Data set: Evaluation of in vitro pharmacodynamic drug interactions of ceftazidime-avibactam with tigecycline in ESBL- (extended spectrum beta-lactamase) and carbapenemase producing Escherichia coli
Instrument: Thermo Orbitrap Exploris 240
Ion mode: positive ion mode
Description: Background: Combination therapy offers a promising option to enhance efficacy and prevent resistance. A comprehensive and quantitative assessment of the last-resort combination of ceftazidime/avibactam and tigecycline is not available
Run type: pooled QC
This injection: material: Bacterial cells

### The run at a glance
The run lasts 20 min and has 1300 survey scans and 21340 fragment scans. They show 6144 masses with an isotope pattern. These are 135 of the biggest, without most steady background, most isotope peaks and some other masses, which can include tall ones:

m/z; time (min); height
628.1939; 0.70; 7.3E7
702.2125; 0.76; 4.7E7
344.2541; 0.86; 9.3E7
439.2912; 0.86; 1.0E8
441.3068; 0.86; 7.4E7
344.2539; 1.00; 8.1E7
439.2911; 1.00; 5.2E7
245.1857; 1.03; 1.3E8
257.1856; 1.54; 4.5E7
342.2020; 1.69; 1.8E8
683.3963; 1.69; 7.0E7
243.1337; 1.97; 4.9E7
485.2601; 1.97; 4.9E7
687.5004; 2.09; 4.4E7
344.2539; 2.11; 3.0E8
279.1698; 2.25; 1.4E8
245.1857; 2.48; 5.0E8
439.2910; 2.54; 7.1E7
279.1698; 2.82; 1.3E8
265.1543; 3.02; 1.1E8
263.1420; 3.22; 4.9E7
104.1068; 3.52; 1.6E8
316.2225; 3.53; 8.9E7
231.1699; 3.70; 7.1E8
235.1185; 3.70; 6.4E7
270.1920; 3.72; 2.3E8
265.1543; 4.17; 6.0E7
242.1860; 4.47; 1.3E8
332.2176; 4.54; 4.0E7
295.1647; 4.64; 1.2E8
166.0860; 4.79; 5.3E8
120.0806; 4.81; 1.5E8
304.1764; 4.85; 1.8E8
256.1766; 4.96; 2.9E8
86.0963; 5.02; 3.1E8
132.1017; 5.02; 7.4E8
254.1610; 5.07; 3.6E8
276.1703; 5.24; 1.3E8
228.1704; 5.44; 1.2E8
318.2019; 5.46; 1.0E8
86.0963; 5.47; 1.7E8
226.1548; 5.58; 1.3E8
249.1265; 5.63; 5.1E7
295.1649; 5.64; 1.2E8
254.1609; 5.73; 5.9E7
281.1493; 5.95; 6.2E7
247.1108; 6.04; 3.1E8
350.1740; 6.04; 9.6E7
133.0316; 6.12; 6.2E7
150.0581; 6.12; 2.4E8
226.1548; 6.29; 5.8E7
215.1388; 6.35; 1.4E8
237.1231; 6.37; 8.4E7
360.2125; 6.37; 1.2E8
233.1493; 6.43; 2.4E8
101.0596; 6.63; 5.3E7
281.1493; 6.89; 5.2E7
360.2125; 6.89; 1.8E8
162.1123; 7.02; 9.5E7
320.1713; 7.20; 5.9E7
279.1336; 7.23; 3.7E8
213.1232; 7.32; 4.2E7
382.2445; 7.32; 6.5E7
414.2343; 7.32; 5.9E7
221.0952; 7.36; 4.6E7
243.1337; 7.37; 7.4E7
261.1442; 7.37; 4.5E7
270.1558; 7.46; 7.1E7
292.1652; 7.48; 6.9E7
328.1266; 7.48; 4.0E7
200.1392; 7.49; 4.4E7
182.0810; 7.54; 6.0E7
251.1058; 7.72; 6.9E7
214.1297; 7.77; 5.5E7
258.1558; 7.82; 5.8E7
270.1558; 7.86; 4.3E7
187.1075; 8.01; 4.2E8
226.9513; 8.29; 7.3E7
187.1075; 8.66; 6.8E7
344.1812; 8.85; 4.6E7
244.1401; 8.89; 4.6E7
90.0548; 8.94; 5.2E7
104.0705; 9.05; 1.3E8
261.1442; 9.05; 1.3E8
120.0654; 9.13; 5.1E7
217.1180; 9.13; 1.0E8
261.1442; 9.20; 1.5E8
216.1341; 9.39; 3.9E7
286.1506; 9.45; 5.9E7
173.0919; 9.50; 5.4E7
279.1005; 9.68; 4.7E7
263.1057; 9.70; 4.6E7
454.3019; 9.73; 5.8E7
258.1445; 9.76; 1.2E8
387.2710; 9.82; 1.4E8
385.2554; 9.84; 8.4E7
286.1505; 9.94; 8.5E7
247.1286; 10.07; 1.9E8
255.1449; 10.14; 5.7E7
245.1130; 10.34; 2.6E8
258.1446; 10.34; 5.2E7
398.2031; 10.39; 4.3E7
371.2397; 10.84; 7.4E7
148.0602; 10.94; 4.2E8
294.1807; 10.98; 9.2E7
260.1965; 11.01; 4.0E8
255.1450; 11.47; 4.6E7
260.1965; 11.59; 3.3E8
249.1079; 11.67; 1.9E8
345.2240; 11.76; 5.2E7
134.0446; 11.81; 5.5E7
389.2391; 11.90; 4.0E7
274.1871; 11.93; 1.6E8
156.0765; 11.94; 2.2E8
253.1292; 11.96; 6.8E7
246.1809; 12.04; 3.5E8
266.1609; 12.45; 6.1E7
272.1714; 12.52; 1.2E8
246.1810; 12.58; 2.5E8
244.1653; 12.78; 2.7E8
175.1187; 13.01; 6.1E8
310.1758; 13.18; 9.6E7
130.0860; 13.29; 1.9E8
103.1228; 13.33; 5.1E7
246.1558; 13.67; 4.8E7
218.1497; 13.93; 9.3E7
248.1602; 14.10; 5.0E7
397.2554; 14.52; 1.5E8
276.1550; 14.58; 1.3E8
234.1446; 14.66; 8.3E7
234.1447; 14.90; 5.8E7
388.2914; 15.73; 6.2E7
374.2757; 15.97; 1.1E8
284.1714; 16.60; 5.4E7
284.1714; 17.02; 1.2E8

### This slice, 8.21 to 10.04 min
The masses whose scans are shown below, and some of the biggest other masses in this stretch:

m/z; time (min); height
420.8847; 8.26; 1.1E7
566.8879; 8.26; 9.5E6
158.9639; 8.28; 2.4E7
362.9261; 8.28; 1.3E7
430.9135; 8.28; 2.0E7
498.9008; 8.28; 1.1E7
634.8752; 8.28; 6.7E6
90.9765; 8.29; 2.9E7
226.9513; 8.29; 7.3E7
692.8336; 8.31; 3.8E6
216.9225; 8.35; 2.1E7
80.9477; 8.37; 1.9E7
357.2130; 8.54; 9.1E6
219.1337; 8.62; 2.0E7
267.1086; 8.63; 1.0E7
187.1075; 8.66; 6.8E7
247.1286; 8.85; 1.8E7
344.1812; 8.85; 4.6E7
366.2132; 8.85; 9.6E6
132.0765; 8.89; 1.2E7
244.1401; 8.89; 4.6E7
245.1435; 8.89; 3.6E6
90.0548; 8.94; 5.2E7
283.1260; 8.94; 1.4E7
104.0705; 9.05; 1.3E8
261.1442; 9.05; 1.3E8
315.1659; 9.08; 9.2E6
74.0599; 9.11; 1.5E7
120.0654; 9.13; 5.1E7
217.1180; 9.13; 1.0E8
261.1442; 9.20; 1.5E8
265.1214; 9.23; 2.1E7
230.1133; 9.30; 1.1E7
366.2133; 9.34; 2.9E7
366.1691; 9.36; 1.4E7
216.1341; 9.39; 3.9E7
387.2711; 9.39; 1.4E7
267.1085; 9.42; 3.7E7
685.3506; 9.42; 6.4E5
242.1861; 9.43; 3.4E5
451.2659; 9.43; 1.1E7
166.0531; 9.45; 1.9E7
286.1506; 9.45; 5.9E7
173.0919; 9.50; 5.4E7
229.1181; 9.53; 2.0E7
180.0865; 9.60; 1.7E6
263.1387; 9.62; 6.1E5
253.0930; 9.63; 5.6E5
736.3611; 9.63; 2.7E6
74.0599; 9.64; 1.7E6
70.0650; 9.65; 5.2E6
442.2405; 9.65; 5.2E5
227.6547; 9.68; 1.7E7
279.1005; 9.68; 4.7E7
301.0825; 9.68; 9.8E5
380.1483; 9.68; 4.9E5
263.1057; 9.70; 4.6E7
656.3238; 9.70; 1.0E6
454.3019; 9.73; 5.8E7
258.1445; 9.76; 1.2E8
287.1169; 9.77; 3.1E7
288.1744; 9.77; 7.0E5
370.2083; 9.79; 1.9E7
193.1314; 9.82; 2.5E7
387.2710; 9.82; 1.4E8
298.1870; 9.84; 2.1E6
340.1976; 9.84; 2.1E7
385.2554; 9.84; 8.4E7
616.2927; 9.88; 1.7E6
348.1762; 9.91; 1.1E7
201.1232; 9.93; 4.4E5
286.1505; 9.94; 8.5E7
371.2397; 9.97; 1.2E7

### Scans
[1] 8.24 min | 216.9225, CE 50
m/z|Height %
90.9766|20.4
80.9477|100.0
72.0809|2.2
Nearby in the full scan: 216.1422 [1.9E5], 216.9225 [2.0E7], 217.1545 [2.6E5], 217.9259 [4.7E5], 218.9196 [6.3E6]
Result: Likely salt cluster ion: C2O2ClF3Na3+.

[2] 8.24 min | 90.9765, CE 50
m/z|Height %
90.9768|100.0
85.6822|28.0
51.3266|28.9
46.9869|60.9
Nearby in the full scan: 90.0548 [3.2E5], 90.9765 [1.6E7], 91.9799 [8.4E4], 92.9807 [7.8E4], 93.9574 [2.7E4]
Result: Reads as salt cluster ion. This scan alone may not settle the call.

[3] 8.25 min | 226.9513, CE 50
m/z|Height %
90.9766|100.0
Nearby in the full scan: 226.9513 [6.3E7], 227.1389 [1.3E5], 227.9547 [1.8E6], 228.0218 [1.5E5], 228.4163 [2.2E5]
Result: Reads as salt cluster ion.

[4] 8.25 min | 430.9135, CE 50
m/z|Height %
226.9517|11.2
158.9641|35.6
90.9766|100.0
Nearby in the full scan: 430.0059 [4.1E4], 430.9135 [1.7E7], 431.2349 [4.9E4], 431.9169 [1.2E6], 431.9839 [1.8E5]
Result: Reads as salt cluster ion.

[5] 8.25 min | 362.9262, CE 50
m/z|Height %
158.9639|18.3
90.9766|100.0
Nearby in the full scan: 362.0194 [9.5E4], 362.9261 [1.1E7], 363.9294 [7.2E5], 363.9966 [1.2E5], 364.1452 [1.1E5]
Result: Reads as salt cluster ion.

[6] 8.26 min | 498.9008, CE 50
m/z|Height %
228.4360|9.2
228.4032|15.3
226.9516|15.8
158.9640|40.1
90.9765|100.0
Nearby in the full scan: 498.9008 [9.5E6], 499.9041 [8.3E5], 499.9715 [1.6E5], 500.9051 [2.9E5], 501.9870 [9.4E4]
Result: Reads as salt cluster ion.

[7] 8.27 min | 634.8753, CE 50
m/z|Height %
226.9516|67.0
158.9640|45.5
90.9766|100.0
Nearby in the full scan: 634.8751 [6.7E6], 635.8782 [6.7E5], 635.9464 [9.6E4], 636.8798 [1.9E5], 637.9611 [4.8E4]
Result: Reads as salt cluster ion.

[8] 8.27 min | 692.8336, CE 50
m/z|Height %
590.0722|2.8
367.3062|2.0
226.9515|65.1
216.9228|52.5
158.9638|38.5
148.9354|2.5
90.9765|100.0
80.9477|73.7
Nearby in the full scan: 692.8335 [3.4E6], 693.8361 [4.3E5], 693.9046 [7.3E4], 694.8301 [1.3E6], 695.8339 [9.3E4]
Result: Reads as inorganic or metal-containing ion.

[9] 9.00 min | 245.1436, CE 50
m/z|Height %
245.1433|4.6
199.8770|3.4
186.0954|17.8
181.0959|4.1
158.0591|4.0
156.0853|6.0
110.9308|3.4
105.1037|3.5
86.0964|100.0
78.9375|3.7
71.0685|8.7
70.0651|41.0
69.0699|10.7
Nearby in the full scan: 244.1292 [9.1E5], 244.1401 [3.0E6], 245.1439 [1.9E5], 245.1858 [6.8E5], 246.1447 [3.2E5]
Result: Likely formula C9H17N5O3 ([M+H]+, ion C9H18N5O3+). Likely class: Carboxylic acids and derivatives. The selected precursor is its M+1 isotope peak. The spectrum may be mixed.

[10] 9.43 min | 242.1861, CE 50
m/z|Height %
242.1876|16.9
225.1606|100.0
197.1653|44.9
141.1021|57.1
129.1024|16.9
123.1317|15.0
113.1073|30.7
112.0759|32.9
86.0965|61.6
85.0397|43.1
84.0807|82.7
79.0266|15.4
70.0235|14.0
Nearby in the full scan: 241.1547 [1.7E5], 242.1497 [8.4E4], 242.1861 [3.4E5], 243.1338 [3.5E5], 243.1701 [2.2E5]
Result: Likely formula C12H23N3O2 ([M+H]+, ion C12H24N3O2+).
Chance of each structure for C12H23N3O2 [M+H]+: 3-(4-aminobutyl)-6-(2-methylpropyl)piperazine-2,5-dione, CC(C)CC1NC(=O)C(CCCCN)NC1=O: 0.23 | 3-(4-aminobutyl)-6-[(2S)-butan-2-yl]piperazine-2,5-dione, CCC(C)C1NC(=O)C(CCCCN)NC1=O (in silico): 0.04 | not listed: 0.73
Annotated peaks: 242.1876 precursor | 225.1606 C12H21N2O2+ | 197.1653 C11H21N2O+ | 141.1021 C7H13N2O+ | 129.1024 C6H13N2O+ | 113.1073 C6H13N2+ | 112.0759 C6H10NO+ | 86.0965 C5H12N+ | 85.0397 C3H5N2O+ | 84.0807 C5H10N+

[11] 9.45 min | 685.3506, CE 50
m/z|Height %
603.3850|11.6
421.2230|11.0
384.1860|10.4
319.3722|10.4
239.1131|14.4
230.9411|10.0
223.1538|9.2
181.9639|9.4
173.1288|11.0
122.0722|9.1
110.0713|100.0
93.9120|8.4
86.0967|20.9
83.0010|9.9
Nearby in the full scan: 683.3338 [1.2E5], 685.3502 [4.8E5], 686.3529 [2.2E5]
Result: Likely formula C29H48N8O11 ([M+H]+, ion C29H49N8O11+).
Annotated peaks: 384.1860 C15H30NO10+ | 223.1538 C10H23O5+ | 173.1288 C8H17N2O2+ | 110.0713 C5H8N3+ | 86.0967 C5H12N+

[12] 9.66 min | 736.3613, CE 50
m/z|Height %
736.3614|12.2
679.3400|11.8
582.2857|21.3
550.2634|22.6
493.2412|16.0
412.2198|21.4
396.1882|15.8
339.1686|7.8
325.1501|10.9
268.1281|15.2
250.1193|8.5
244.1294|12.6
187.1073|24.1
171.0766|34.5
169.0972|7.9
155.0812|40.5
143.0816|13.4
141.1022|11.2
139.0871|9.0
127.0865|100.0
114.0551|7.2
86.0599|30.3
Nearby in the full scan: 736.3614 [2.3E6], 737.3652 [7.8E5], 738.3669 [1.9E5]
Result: Likely formula C32H49N9O11 ([M+H]+, ion C32H50N9O11+).
Chance of each structure for C32H49N9O11 [M+H]+: CC(NC(=O)C1CCCN1C(=O)CNC(=O)C(C)NC(=O)C1CCCN1C(=O)CNC(=O)C1CC(O)CN1C(=O)C1CCCN1C(=O)CN)C(=O)O (in silico): 0.16 | not listed: 0.84
Annotated peaks: 736.3614 precursor | 679.3400 C30H47N8O10+ | 325.1501 C14H21N4O5+ | 268.1281 C12H18N3O4+ | 250.1193 C12H16N3O3+ | 187.1073 C8H15N2O3+ | 171.0766 C7H11N2O3+ | 169.0972 C8H13N2O2+ | 155.0812 C7H11N2O2+ | 143.0816 C6H11N2O2+ | 141.1022 C7H13N2O+ | 139.0871 C7H11N2O+ | 127.0865 C6H11N2O+ | 114.0551 C5H8NO2+ | 86.0599 C4H8NO+

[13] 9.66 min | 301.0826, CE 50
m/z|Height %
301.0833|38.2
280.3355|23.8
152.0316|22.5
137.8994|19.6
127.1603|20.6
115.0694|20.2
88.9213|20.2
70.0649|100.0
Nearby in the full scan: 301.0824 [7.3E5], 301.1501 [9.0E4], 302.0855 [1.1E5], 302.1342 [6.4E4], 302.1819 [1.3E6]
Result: Likely formula C10H18N2O5S ([M+Na]+, ion C10H18N2NaO5S+). Likely class: Carboxylic acids and derivatives. This scan alone may not settle the call.
Chance of each structure for C10H18N2O5S [M+Na]+: Met-Glu, CSCCC(N)C(=O)NC(CCC(=O)O)C(=O)O: 0.11 | not listed: 0.89
Annotated peaks: 301.0833 precursor | 152.0316 C5H7NNaO3+ | 70.0649 C4H8N+

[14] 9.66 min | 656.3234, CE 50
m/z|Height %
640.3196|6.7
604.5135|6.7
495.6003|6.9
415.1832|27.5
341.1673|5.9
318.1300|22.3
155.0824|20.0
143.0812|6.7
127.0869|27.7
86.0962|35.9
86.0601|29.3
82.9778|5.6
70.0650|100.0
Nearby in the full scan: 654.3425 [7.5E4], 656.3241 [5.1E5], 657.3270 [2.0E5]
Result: Likely formula C28H45N7O11 ([M+H]+, ion C28H46N7O11+).
Annotated peaks: 341.1673 C11H25N4O8+ | 143.0812 C6H11N2O2+ | 127.0869 C6H11N2O+ | 86.0962 C5H12N+ | 86.0601 C4H8NO+ | 70.0650 C4H8N+

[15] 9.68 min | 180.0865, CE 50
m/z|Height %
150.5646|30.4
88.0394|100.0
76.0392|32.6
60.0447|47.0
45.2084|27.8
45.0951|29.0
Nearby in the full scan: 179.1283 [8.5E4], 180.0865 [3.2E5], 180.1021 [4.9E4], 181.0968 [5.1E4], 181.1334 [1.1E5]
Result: Likely formula C6H13NO5 ([M+H]+, ion C6H14NO5+).
Chance of each structure for C6H13NO5 [M+H]+: Tricine, O=C(O)CNC(CO)(CO)CO: 0.16 | not listed: 0.84
Annotated peaks: 88.0394 C3H6NO2+ | 76.0392 C2H6NO2+ | 60.0447 C2H6NO+

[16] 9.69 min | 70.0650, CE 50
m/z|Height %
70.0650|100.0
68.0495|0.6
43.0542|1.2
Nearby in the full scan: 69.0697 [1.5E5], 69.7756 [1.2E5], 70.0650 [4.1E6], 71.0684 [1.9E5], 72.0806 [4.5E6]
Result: The ion is C4H8N+.
Annotated peaks: 70.0650 precursor | 43.0542 C3H7+

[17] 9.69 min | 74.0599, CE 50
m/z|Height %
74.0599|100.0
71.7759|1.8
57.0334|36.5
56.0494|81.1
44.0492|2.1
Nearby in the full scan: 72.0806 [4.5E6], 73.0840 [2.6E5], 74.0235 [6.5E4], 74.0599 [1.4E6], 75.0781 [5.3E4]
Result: Likely formula C3H7NO ([M+H]+, ion C3H8NO+).
Chance of each structure for C3H7NO [M+H]+: Aminoacetone, CC(=O)CN: 0.33 | Propanamide, CCC(N)=O: 0.04 | not listed: 0.63
Annotated peaks: 74.0599 precursor | 57.0334 C3H5O+ | 56.0494 C3H6N+

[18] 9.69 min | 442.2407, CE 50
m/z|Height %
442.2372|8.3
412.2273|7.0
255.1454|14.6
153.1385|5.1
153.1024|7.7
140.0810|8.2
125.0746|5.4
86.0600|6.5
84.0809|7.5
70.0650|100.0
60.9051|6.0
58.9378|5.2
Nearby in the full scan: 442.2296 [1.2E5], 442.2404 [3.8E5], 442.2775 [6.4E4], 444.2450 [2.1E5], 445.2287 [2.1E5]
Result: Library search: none. No confident formula. Low-mass fragments fit 153.1385 C9H17N2+, 153.1024 C8H13N2O+, 86.0600 C4H8NO+, 84.0809 C5H10N+, 70.0650 C4H8N+.

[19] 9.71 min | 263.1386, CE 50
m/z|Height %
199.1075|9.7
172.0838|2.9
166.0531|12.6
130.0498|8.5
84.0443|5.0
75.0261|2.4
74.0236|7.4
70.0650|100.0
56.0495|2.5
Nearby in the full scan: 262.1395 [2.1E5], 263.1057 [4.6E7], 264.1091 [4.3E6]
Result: Tentative composition C14H19N2O3+. Possibly formed in the source. The spectrum may be mixed.
Annotated peaks: 199.1075 C9H15N2O3+ | 166.0531 C11H6N2+• | 130.0498 C5H8NO3+ | 84.0443 C4H6NO+ | 74.0236 C2H4NO2+ | 70.0650 C4H8N+

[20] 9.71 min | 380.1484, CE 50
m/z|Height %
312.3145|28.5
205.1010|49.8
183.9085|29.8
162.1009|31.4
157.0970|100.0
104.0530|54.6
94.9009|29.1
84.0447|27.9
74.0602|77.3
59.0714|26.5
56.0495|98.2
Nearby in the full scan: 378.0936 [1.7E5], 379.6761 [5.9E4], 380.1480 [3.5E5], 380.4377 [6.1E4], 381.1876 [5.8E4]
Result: [M+H]+ of C14H25N3O7S; a weak lead is Thr-Met-Glu, CSCCC(NC(=O)C(N)C(C)O)C(=O)NC(CCC(=O)O)C(=O)O or something close to it.
Annotated peaks: 205.1010 C8H17N2O2S+ | 157.0970 C7H13N2O2+ | 104.0530 C4H10NS+ | 84.0447 C4H6NO+ | 74.0602 C3H8NO+ | 56.0495 C3H6N+

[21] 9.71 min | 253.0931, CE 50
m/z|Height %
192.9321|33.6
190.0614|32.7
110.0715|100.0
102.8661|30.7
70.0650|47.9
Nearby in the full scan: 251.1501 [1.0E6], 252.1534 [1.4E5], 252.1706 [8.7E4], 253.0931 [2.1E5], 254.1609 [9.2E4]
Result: Tentative composition C10H13N4O4+.
Annotated peaks: 190.0614 C9H8N3O2+ | 110.0715 C5H8N3+ | 70.0650 C4H8N+

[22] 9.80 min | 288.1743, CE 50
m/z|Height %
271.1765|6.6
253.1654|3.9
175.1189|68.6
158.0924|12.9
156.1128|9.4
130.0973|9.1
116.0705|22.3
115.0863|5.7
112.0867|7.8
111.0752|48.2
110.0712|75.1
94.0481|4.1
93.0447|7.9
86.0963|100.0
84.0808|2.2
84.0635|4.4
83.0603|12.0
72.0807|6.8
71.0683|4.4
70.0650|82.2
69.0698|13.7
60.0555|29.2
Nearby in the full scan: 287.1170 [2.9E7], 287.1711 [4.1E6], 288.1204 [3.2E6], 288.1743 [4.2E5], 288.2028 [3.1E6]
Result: Likely formula C12H22N4O4 ([M+H]+, ion C12H23N4O4+). The selected precursor is its M+1 isotope peak. The spectrum may be mixed.

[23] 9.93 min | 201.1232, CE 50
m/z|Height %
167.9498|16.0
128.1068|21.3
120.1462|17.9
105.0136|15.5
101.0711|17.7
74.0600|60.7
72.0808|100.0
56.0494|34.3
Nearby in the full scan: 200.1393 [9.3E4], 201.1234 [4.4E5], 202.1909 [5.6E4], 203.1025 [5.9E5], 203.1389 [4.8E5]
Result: The ion is C9H17N2O3+. Likely class: Carboxylic acids and derivatives.
Annotated peaks: 128.1068 C7H14NO+ | 101.0711 C4H9N2O+ | 74.0600 C3H8NO+ | 72.0808 C4H10N+ | 56.0494 C3H6N+

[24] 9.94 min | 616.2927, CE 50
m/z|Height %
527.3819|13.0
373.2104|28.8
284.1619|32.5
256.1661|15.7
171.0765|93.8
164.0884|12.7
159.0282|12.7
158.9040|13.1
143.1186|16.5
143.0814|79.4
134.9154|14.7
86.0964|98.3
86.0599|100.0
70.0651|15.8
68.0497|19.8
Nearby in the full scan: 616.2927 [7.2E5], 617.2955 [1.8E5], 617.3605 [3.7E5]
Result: Likely formula C25H41N7O11 ([M+H]+, ion C25H42N7O11+). Likely class: Carboxylic acids and derivatives.
Annotated peaks: 373.2104 C19H27N5O3+• | 284.1619 C14H18N7+ | 256.1661 C12H22N3O3+ | 171.0765 C7H11N2O3+ | 159.0282 C6H7O5+ | 143.1186 C7H15N2O+ | 143.0814 C6H11N2O2+ | 86.0964 C5H12N+ | 86.0599 C4H8NO+ | 70.0651 C4H8N+ | 68.0497 C4H6N+

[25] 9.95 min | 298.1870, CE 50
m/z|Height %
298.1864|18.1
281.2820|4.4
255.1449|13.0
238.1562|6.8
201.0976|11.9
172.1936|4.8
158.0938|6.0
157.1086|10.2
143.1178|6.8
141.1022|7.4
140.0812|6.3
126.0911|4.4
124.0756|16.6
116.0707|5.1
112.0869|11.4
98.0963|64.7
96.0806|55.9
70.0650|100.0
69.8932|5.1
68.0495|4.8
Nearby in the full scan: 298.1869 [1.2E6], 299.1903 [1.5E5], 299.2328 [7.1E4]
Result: The ion is C13H24N5O3+. Likely class: Carboxylic acids and derivatives.
Annotated peaks: 298.1864 precursor | 255.1449 C11H19N4O3+ | 201.0976 C7H13N4O3+ | 157.1086 C6H13N4O+ | 143.1178 C7H15N2O+ | 141.1022 C7H13N2O+ | 140.0812 C6H10N3O+ | 126.0911 C7H12NO+ | 124.0756 C7H10NO+ | 116.0707 C5H10NO2+ | 112.0869 C5H10N3+ | 98.0963 C6H12N+ | 96.0806 C6H10N+ | 70.0650 C4H8N+ | 68.0495 C4H6N+

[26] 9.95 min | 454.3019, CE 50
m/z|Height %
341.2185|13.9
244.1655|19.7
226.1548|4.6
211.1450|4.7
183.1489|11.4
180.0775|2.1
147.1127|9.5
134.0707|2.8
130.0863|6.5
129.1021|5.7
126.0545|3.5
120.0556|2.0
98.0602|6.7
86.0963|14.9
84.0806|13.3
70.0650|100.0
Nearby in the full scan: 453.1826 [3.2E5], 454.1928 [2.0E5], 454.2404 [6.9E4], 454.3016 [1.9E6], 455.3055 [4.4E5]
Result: Likely formula C22H39N5O5 ([M+H]+, ion C22H40N5O5+). Likely class: Polypeptides.
Chance of each structure for C22H39N5O5 [M+H]+: CCC(C)C(N)C(=O)N1CCCC1C(=O)N1CCCC1C(=O)NC(CCCCN)C(=O)O (in silico): 0.20 | not listed: 0.80
Annotated peaks: 341.2185 C16H29N4O4+ | 244.1655 C11H22N3O3+ | 226.1548 C11H20N3O2+ | 183.1489 C10H19N2O+ | 147.1127 C6H15N2O2+ | 130.0863 C6H12NO2+ | 129.1021 C6H13N2O+ | 98.0602 C5H8NO+ | 86.0963 C5H12N+ | 84.0806 C5H10N+ | 70.0650 C4H8N+

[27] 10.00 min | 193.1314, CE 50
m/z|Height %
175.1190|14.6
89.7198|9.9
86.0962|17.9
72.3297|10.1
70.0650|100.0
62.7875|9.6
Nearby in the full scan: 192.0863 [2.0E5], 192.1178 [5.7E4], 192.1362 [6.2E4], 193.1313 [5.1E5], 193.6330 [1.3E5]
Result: Tentative composition C9H18N2NaO+. Another ion of the same compound would help confirm this.
Annotated peaks: 86.0962 C5H12N+ | 70.0650 C4H8N+

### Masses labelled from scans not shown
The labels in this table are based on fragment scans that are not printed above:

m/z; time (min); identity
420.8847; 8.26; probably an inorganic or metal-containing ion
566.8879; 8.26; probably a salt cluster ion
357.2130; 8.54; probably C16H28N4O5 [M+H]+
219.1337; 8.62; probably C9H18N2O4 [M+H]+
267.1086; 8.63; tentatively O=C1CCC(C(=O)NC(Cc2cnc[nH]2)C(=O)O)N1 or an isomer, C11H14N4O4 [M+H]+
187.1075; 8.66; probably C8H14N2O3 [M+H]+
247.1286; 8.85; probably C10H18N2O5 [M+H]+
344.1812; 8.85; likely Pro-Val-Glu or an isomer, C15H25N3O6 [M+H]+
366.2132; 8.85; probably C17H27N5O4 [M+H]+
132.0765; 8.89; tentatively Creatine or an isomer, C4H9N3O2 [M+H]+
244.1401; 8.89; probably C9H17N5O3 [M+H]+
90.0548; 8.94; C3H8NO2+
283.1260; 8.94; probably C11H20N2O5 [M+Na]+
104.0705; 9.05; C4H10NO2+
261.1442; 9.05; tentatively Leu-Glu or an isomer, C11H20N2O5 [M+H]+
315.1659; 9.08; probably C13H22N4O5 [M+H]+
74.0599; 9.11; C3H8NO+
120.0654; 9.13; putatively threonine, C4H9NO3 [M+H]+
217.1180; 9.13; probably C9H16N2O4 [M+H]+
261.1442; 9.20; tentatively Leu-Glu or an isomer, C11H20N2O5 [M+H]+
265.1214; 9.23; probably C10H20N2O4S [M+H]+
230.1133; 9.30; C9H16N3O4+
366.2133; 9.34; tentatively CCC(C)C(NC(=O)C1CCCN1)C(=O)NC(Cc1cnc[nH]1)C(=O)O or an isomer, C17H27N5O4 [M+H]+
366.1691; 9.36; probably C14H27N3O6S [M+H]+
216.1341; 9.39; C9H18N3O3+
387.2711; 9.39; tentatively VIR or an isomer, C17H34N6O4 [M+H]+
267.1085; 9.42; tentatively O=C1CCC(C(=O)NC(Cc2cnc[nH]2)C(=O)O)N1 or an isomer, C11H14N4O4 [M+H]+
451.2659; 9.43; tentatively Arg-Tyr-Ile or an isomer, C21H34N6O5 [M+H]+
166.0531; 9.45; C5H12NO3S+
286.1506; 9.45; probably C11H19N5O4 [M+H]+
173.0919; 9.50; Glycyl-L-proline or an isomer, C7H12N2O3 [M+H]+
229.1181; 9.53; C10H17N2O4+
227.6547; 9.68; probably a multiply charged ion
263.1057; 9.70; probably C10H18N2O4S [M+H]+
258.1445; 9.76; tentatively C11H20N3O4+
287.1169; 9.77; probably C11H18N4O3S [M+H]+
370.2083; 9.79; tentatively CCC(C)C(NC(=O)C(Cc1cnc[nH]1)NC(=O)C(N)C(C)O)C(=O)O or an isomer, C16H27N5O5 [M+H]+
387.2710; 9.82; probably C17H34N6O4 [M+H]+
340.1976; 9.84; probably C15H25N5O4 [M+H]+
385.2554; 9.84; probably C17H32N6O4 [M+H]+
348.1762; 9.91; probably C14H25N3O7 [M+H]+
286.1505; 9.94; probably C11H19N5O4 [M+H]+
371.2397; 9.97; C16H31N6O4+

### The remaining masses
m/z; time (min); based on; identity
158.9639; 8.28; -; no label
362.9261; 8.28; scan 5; probably a salt cluster ion
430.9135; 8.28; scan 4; probably a salt cluster ion
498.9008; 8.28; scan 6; probably a salt cluster ion
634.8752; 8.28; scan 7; probably a salt cluster ion
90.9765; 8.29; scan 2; probably a salt cluster ion
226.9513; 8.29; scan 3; probably a salt cluster ion
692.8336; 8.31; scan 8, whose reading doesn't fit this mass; no label
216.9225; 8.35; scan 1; probably a salt cluster ion
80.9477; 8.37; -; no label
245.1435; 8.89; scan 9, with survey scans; probably an isotope peak of 244.1401
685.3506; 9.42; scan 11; probably C29H48N8O11 [M+H]+
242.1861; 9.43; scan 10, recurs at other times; probably C12H23N3O2 [M+H]+ (perhaps background, or a peak's tail)
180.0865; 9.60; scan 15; probably C6H13NO5 [M+H]+
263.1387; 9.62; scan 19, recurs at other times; tentatively C14H19N2O3+ (the spectrum may be mixed) (perhaps background, or a peak's tail)
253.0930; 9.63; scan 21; tentatively C10H13N4O4+
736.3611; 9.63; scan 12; probably C32H49N9O11 [M+H]+
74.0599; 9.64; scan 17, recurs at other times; probably C3H7NO [M+H]+ (perhaps background, or a peak's tail)
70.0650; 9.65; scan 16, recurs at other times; C4H8N+ (perhaps background, or a peak's tail)
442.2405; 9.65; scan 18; no label
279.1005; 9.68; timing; probably [M+H]+ of the molecule that gives 301.0825 (C10H18N2O5S)
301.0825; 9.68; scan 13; probably C10H18N2O5S [M+Na]+
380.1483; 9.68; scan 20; tentatively Thr-Met-Glu or an isomer, C14H25N3O7S [M+H]+
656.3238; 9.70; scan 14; probably C28H45N7O11 [M+H]+
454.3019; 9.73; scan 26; probably C22H39N5O5 [M+H]+
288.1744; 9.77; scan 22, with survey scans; probably an isotope peak of 287.1711
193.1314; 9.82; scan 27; tentatively C9H18N2NaO+
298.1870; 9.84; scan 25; C13H24N5O3+
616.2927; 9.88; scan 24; probably C25H41N7O11 [M+H]+
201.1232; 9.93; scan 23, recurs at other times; C9H17N2O3+ (perhaps background, or a peak's tail)

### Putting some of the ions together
- At 9.68 min, 2 masses probably come from one molecule, C10H18N2O5S: 301.0825 [M+Na]+ and 279.1005 [M+H]+.